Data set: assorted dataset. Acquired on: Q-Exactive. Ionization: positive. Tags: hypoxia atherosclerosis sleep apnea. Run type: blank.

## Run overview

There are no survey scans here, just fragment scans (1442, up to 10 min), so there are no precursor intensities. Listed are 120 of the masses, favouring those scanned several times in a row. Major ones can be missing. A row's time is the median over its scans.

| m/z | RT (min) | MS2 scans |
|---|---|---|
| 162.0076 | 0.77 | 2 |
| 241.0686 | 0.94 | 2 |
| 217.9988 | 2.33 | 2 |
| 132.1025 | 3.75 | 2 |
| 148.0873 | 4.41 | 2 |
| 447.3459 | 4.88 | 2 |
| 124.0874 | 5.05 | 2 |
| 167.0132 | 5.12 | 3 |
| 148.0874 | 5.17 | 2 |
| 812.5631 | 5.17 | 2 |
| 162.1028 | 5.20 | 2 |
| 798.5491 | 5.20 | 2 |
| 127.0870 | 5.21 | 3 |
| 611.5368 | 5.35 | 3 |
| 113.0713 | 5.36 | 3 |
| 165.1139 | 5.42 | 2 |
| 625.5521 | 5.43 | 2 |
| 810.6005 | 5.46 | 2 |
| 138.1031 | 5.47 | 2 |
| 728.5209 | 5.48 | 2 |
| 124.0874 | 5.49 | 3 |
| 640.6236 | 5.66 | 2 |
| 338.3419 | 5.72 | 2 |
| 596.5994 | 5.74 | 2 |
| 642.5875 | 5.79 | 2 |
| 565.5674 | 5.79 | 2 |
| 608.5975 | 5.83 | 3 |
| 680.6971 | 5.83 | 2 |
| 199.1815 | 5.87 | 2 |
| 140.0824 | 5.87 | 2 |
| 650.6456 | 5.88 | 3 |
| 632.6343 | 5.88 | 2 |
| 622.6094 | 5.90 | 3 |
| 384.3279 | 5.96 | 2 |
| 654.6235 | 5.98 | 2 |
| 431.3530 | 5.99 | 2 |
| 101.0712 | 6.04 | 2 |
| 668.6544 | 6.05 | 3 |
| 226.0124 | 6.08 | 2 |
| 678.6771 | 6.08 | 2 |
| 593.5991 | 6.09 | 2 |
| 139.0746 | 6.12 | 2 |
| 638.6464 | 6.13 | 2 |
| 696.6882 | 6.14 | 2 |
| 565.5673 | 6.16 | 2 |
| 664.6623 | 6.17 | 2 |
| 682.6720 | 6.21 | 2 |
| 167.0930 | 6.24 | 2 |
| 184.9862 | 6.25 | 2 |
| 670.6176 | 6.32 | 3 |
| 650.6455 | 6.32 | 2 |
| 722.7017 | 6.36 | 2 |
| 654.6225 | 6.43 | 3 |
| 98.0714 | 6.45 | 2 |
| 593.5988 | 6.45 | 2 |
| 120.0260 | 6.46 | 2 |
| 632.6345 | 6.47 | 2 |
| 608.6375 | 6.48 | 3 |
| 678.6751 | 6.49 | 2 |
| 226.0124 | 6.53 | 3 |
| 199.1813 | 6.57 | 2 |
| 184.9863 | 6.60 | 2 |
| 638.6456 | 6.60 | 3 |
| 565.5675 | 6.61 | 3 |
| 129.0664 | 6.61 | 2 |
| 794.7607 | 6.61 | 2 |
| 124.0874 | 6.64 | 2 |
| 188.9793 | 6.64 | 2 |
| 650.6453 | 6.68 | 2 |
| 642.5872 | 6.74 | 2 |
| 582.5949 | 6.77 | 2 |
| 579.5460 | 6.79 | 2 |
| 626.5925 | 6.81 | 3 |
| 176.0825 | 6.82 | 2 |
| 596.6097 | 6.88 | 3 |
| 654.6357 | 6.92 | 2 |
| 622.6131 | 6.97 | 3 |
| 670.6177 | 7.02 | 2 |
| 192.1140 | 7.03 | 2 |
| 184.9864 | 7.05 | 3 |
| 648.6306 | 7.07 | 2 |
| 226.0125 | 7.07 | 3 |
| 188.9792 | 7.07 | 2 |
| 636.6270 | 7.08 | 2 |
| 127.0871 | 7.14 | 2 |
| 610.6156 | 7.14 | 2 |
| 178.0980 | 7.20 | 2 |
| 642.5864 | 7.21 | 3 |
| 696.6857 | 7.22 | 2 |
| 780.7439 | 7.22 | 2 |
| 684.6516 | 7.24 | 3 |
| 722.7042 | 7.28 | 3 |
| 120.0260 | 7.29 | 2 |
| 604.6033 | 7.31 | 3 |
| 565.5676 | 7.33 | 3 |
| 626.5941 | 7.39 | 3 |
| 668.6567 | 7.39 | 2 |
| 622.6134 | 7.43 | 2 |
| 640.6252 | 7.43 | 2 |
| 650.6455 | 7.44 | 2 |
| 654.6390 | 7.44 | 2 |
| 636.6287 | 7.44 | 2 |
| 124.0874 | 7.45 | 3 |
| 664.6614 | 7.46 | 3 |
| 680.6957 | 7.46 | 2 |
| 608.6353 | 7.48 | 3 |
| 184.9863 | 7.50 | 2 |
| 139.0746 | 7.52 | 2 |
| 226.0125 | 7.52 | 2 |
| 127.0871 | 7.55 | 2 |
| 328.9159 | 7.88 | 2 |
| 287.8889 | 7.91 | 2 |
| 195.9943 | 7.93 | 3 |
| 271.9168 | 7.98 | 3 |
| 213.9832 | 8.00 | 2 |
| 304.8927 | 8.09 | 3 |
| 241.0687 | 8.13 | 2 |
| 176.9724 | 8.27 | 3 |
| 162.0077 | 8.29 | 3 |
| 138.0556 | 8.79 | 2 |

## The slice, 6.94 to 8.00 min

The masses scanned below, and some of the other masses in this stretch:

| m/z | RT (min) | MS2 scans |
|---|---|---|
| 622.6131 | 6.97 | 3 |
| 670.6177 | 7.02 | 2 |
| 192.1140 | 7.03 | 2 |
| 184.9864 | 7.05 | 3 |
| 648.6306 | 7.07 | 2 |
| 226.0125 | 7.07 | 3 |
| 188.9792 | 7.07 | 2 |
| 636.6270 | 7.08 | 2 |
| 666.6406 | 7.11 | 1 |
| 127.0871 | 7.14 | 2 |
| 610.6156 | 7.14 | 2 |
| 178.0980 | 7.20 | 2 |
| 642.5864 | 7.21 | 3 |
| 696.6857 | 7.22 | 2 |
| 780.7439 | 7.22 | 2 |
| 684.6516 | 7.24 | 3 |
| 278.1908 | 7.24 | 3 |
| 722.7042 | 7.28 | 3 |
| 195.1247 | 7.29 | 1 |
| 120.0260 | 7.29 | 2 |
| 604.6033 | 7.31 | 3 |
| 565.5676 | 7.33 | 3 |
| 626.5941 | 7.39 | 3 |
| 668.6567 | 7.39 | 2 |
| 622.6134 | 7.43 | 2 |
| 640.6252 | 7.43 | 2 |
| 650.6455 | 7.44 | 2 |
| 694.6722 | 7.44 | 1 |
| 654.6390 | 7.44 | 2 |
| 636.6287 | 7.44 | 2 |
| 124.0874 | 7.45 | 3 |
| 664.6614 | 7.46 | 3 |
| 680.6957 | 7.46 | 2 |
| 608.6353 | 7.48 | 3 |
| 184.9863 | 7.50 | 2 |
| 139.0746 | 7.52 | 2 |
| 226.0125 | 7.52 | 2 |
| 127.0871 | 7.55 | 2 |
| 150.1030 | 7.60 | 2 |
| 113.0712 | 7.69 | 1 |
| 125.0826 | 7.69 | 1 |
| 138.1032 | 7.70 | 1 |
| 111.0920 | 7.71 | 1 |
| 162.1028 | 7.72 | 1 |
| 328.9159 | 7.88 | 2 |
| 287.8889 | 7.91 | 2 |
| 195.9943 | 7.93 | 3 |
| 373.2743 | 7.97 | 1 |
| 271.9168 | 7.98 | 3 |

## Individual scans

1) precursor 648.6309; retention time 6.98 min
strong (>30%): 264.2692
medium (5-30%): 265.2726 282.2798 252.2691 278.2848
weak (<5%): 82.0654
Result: Cer 18:1;O2/24:1, C42H81NO3, [M+H]+; ceramide by its class-specific fragments.
Peak assignments:
282.2798 C18H36NO+
278.2848 C19H36N+
264.2692 C18H34N+
252.2691 C17H34N+
82.0654 C5H8N+

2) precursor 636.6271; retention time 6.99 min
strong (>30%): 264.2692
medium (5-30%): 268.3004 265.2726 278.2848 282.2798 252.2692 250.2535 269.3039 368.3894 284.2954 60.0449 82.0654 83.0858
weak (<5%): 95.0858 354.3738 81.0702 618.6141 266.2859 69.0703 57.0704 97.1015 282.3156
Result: [M+H]+ of Cer 18:1;O2/23:0, C41H81NO3 (rule-based lipid annotation).
Peak assignments:
368.3894 C24H50NO+
354.3738 C23H48NO+
284.2954 C18H38NO+
282.3156 C19H40N+
282.2798 C18H36NO+
278.2848 C19H36N+
268.3004 C18H38N+
266.2859 C18H36N+
264.2692 C18H34N+
252.2692 C17H34N+
250.2535 C17H32N+
97.1015 C7H13+
95.0858 C7H11+
83.0858 C6H11+
82.0654 C5H8N+
81.0702 C6H9+
69.0703 C5H9+
60.0449 C2H6NO+
57.0704 C4H9+

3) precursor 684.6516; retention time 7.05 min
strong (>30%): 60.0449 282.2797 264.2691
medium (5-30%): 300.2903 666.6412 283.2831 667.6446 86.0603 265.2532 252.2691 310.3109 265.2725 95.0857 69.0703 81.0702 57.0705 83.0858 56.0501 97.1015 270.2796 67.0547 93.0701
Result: Composition C42H86NO5+; not identified further.
Peak assignments:
666.6412 C42H84NO4+ loss of H2O
310.3109 C20H40NO+
300.2903 C18H38NO2+
282.2797 C18H36NO+
270.2796 C17H36NO+
265.2532 C18H33O+
264.2691 C18H34N+
252.2691 C17H34N+
97.1015 C7H13+
95.0857 C7H11+
93.0701 C7H9+
86.0603 C4H8NO+
83.0858 C6H11+
81.0702 C6H9+
69.0703 C5H9+
67.0547 C5H7+
60.0449 C2H6NO+
57.0705 C4H9+
56.0501 C3H6N+

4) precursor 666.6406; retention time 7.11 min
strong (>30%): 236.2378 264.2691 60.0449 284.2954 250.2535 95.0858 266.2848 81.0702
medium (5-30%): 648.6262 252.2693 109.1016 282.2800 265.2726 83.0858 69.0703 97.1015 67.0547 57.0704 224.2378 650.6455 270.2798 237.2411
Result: Composition C42H84NO4+; not identified further.
Peak assignments:
284.2954 C18H38NO+
282.2800 C18H36NO+
270.2798 C17H36NO+
266.2848 C18H36N+
264.2691 C18H34N+
252.2693 C17H34N+
250.2535 C17H32N+
236.2378 C16H30N+
224.2378 C15H30N+
109.1016 C8H13+
97.1015 C7H13+
95.0858 C7H11+
83.0858 C6H11+
81.0702 C6H9+
69.0703 C5H9+
67.0547 C5H7+
60.0449 C2H6NO+
57.0704 C4H9+

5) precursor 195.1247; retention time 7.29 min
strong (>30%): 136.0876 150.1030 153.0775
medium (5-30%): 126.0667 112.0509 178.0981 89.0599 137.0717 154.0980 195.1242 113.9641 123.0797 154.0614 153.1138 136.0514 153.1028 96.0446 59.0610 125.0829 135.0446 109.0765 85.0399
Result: Tentative composition C9H15N4O+. Another ion of the same compound would help confirm this.
Peak assignments:
195.1242 C9H15N4O+ precursor
178.0981 C9H12N3O+ loss of NH3
154.0980 C7H12N3O+ loss of C2H3N
153.1138 C7H13N4+ loss of C2H2O
153.1028 C8H13N2O+ loss of CH2N2
153.0775 C6H9N4O+ loss of C3H6
150.1030 C8H12N3+ loss of CH3NO
137.0717 C7H9N2O+ loss of C2H6N2
136.0876 C7H10N3+ loss of C2H5NO
136.0514 C6H6N3O+ loss of C3H9N
126.0667 C5H8N3O+ loss of C4H7N
125.0829 C5H9N4+ loss of C4H6O
123.0797 C6H9N3+•
112.0509 C4H6N3O+ loss of C5H9N
109.0765 C6H9N2+ loss of C3H6N2O
96.0446 C5H6NO+ loss of C4H9N3
85.0399 C3H5N2O+ loss of C6H10N2
59.0610 C2H7N2+ loss of C7H8N2O

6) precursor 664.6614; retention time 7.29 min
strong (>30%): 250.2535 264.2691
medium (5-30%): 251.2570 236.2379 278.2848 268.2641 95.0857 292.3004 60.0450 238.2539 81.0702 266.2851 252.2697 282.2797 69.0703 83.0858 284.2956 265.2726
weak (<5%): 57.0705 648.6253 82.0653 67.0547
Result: Level 3: Cer 43:1;O2 | C43H85NO3 | [M+H]+.
Peak assignments:
292.3004 C20H38N+
284.2956 C18H38NO+
282.2797 C18H36NO+
278.2848 C19H36N+
268.2641 C17H34NO+
266.2851 C18H36N+
264.2691 C18H34N+
252.2697 C17H34N+
250.2535 C17H32N+
238.2539 C16H32N+
236.2379 C16H30N+
95.0857 C7H11+
83.0858 C6H11+
82.0653 C5H8N+
81.0702 C6H9+
69.0703 C5H9+
67.0547 C5H7+
60.0450 C2H6NO+
57.0705 C4H9+

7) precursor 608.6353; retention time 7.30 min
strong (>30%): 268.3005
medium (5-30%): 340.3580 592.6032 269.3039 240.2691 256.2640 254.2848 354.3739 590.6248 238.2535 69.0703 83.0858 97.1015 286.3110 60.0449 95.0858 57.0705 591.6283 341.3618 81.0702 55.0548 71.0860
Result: Ion C40H82NO2+, likely [M+H]+ of C40H81NO2; structure open.
Structure candidates for C40H81NO2 [M+H]+, most likely first:
N-[(2S,3R)-3-hydroxyoctadecan-2-yl]docosanamide, CCCCCCCCCCCCCCCCCCCCCC(=O)NC(C)C(O)CCCCCCCCCCCCCCC 14%
none of these 86%
Peak assignments:
592.6032 C39H78NO2+ loss of CH4
590.6248 C40H80NO+ loss of H2O
354.3739 C23H48NO+
340.3580 C22H46NO+
286.3110 C18H40NO+
268.3005 C18H38N+
256.2640 C16H34NO+
254.2848 C17H36N+
240.2691 C16H34N+
238.2535 C16H32N+
97.1015 C7H13+
95.0858 C7H11+
83.0858 C6H11+
81.0702 C6H9+
71.0860 C5H11+
69.0703 C5H9+
60.0449 C2H6NO+
57.0705 C4H9+
55.0548 C4H7+

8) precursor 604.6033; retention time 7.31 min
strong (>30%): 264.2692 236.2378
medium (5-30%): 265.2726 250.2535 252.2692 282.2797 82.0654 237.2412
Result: [M+H-H2O]+ of Cer 40:1;O2, C40H79NO3 (rule-based lipid annotation).
Peak assignments:
282.2797 C18H36NO+
264.2692 C18H34N+
252.2692 C17H34N+
250.2535 C17H32N+
236.2378 C16H30N+
82.0654 C5H8N+

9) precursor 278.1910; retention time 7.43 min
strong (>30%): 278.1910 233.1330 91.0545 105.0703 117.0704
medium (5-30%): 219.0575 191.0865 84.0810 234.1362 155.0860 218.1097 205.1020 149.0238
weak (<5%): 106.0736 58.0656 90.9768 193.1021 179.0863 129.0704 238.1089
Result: Composition C20H24N+; not identified further.
Peak assignments:
278.1910 C20H24N+ precursor
233.1330 C18H17+ loss of C2H7N
218.1097 C17H14+•
205.1020 C16H13+ loss of C4H11N
193.1021 C15H13+ loss of C5H11N
191.0865 C15H11+ loss of C5H13N
179.0863 C14H11+ loss of C6H13N
155.0860 C12H11+ loss of C8H13N
129.0704 C10H9+ loss of C10H15N
117.0704 C9H9+ loss of C11H15N
105.0703 C8H9+ loss of C12H15N
91.0545 C7H7+ loss of C13H17N
84.0810 C5H10N+ loss of C15H14
58.0656 C3H8N+

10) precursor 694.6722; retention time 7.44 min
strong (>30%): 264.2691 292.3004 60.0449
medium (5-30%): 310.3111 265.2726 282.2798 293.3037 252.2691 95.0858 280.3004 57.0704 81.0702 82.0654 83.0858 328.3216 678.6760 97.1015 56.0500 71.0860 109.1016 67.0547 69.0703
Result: Ion C44H88NO4+, likely [M+H]+ of C44H87NO4; structure open. Class: Sphingolipids.
Peak assignments:
328.3216 C20H42NO2+
310.3111 C20H40NO+
292.3004 C20H38N+
282.2798 C18H36NO+
280.3004 C19H38N+
264.2691 C18H34N+
252.2691 C17H34N+
109.1016 C8H13+
97.1015 C7H13+
95.0858 C7H11+
83.0858 C6H11+
82.0654 C5H8N+
81.0702 C6H9+
71.0860 C5H11+
69.0703 C5H9+
67.0547 C5H7+
60.0449 C2H6NO+
57.0704 C4H9+
56.0500 C3H6N+

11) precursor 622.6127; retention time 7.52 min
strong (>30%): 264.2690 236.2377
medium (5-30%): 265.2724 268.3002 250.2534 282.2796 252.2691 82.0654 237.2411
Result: ceramide; Cer 40:1;O2; C40H79NO3; [M+H]+.
Peak assignments:
282.2796 C18H36NO+
268.3002 C18H38N+
264.2690 C18H34N+
252.2691 C17H34N+
250.2534 C17H32N+
236.2377 C16H30N+
82.0654 C5H8N+

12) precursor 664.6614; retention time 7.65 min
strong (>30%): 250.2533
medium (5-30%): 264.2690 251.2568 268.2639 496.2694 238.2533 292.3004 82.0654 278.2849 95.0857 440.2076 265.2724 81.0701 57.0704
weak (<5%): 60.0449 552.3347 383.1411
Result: Ion C43H86NO3+, likely [M+H]+ of C43H85NO3; structure open.
Peak assignments:
292.3004 C20H38N+
278.2849 C19H36N+
268.2639 C17H34NO+
264.2690 C18H34N+
250.2533 C17H32N+
238.2533 C16H32N+
95.0857 C7H11+
82.0654 C5H8N+
81.0701 C6H9+
60.0449 C2H6NO+
57.0704 C4H9+

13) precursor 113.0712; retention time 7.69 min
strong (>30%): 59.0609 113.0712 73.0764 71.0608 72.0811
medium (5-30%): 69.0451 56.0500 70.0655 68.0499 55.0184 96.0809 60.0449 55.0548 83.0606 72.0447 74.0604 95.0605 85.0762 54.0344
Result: Ion C5H9N2O+, likely [M+H]+ of C5H8N2O; structure open.
Structure candidates for C5H8N2O [M+H]+, most likely first:
2-methyl-4,5-dihydro-1H-pyrimidin-6-one, CC1=NCCC(=O)N1 18%
N-(1-aminoethylidene)prop-2-enamide, C=CC(=O)N=C(C)N 4%
6-Methyl-2,3,4,5-tetrahydropyridazin-3-one, CC1=NNC(=O)CC1 4%
none of these 74%
Peak assignments:
113.0712 C5H9N2O+ precursor
95.0605 C5H7N2+ loss of H2O
85.0762 C4H9N2+ loss of CO
83.0606 C4H7N2+ loss of CH2O
74.0604 C3H8NO+ loss of C2HN
72.0447 C3H6NO+ loss of C2H3N
71.0608 C3H7N2+ loss of C2H2O
70.0655 C4H8N+ loss of HNCO
69.0451 C3H5N2+ loss of C2H4O
68.0499 C4H6N+ loss of CH3NO
60.0449 C2H6NO+ loss of C3H3N
59.0609 C2H7N2+ loss of C3H2O
56.0500 C3H6N+ loss of C2H3NO
55.0548 C4H7+ loss of CH2N2O
55.0184 C3H3O+ loss of C2H6N2
54.0344 C3H4N+ loss of C2H5NO

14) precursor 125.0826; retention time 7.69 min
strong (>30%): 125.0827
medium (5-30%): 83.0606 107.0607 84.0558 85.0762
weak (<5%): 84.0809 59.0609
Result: Composition C5H9N4+; not identified further.
Peak assignments:
125.0827 C5H9N4+ precursor
85.0762 C4H9N2+ loss of CN2
84.0558 C3H6N3+ loss of C2H3N
83.0606 C4H7N2+ loss of CH2N2
59.0609 C2H7N2+ loss of C3H2N2

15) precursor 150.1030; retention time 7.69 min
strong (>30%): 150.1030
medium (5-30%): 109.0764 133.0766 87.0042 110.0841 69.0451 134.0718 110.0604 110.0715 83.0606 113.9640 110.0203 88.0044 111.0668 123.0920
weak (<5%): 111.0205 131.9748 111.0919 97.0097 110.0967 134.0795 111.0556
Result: Composition C8H12N3+; not identified further.
Peak assignments:
150.1030 C8H12N3+ precursor
134.0718 C7H8N3+ loss of CH4
133.0766 C8H9N2+ loss of NH3
123.0920 C7H11N2+ loss of HCN
111.0919 C6H11N2+ loss of C2HN
110.0967 C7H12N+ loss of CN2
110.0715 C5H8N3+ loss of C3H4
109.0764 C6H9N2+ loss of C2H3N
83.0606 C4H7N2+ loss of C4H5N
69.0451 C3H5N2+ loss of C5H7N

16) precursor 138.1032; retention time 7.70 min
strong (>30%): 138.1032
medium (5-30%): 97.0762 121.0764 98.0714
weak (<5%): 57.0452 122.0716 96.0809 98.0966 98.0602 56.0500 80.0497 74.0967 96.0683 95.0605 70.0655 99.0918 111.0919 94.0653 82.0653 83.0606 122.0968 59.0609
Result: Composition C7H12N3+; not identified further.
Peak assignments:
138.1032 C7H12N3+ precursor
122.0716 C6H8N3+ loss of CH4
121.0764 C7H9N2+ loss of NH3
111.0919 C6H11N2+ loss of HCN
99.0918 C5H11N2+ loss of C2HN
98.0966 C6H12N+ loss of CN2
98.0714 C4H8N3+ loss of C3H4
97.0762 C5H9N2+ loss of C2H3N
96.0809 C6H10N+ loss of CH2N2
95.0605 C5H7N2+ loss of C2H5N
94.0653 C6H8N+ loss of CH4N2
83.0606 C4H7N2+ loss of C3H5N
82.0653 C5H8N+ loss of C2H4N2
80.0497 C5H6N+ loss of C2H6N2
70.0655 C4H8N+ loss of C3H4N2
59.0609 C2H7N2+ loss of C5H5N
57.0452 C2H5N2+ loss of C5H7N
56.0500 C3H6N+ loss of C4H6N2

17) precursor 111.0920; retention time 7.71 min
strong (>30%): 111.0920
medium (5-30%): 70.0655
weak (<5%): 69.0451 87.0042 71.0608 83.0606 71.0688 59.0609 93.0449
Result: Composition C6H11N2+; not identified further.
Peak assignments:
111.0920 C6H11N2+ precursor
83.0606 C4H7N2+ loss of C2H4
71.0608 C3H7N2+ loss of C3H4
70.0655 C4H8N+ loss of C2H3N
69.0451 C3H5N2+ loss of C3H6
59.0609 C2H7N2+ loss of C4H4

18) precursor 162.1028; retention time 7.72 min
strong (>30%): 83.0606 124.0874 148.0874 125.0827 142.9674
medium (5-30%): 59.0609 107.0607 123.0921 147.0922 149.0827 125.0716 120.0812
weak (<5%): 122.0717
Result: Composition C9H12N3+; not identified further.
Peak assignments:
148.0874 C8H10N3+ loss of CH2
124.0874 C6H10N3+ loss of C3H2
123.0921 C7H11N2+ loss of C2HN
122.0717 C6H8N3+ loss of C3H4
120.0812 C8H10N+ loss of CH2N2
107.0607 C6H7N2+ loss of C3H5N
83.0606 C4H7N2+ loss of C5H5N
59.0609 C2H7N2+ loss of C7H5N

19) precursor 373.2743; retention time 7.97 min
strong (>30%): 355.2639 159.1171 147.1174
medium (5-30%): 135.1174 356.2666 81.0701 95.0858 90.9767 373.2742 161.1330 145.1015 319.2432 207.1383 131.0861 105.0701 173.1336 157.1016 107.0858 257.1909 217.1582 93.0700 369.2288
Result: Composition C24H37O3+; not identified further.
Peak assignments:
373.2742 C24H37O3+ precursor
355.2639 C24H35O2+ loss of H2O
319.2432 C24H31+ loss of 3 H2O
257.1909 C18H25O+ loss of C6H12O2
217.1582 C15H21O+ loss of C9H16O2
207.1383 C13H19O2+ loss of C11H18O
173.1336 C13H17+
161.1330 C12H17+
159.1171 C12H15+
157.1016 C12H13+
147.1174 C11H15+
145.1015 C11H13+
135.1174 C10H15+
131.0861 C10H11+
107.0858 C8H11+
105.0701 C8H9+
95.0858 C7H11+
93.0700 C7H9+
81.0701 C6H9+

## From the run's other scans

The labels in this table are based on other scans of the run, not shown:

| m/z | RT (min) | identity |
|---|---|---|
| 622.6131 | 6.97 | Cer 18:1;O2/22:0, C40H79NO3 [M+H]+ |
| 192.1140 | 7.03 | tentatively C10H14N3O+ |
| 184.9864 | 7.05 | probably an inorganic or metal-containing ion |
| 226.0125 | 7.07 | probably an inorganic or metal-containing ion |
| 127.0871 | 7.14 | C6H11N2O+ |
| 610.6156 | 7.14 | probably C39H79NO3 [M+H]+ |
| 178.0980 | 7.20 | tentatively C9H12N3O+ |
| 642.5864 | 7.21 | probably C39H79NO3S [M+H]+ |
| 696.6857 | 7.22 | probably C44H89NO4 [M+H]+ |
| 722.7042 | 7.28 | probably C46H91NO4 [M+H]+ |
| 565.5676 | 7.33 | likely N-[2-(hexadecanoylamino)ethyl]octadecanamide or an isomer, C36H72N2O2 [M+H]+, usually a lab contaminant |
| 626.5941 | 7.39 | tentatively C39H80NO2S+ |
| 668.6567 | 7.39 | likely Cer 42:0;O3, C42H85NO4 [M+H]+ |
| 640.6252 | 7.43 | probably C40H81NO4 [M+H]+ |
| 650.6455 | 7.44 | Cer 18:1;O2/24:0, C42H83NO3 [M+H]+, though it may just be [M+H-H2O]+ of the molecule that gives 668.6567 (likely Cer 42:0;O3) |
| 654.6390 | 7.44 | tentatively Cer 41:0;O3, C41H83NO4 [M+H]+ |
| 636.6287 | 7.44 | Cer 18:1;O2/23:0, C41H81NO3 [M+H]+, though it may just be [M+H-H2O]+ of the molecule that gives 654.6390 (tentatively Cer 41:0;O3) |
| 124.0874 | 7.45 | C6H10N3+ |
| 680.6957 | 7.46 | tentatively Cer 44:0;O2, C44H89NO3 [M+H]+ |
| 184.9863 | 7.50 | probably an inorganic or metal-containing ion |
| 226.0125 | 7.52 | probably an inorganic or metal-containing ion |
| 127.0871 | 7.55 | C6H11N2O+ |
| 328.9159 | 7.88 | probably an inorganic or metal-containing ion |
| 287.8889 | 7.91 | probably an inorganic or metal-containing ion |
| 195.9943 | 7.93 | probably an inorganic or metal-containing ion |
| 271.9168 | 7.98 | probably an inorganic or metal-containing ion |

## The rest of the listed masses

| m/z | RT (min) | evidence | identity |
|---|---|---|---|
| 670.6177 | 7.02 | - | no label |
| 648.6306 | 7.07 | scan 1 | Cer 18:1;O2/24:1, C42H81NO3 [M+H]+ |
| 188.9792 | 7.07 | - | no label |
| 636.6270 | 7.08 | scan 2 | Cer 18:1;O2/23:0, C41H81NO3 [M+H]+ |
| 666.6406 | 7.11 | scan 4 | C42H84NO4+ |
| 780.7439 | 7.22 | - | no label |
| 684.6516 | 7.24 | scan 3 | C42H86NO5+ |
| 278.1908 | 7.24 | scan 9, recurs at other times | C20H24N+ (perhaps background, or a peak's tail) |
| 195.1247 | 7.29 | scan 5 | tentatively C9H15N4O+ |
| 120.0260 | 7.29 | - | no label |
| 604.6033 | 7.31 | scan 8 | Cer 40:1;O2, C40H79NO3 [M+H-H2O]+ |
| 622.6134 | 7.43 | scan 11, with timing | Cer 40:1;O2, C40H79NO3 [M+H]+, though it may just be [M+H-H2O]+ of the molecule that gives 640.6252 (C40H81NO4) |
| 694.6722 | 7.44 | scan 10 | probably C44H87NO4 [M+H]+ |
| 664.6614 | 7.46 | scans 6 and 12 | Cer 43:1;O2, C43H85NO3 [M+H]+ |
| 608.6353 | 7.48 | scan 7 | probably C40H81NO2 [M+H]+ |
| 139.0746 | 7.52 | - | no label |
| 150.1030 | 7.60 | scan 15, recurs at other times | C8H12N3+ (perhaps background, or a peak's tail) |
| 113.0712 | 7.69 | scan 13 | probably C5H8N2O [M+H]+ |
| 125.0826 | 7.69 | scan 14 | C5H9N4+ |
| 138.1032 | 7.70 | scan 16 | C7H12N3+ |
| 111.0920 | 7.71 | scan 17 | C6H11N2+ |
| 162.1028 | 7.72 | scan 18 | C9H12N3+ |
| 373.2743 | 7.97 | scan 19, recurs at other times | C24H37O3+ (perhaps background, or a peak's tail) |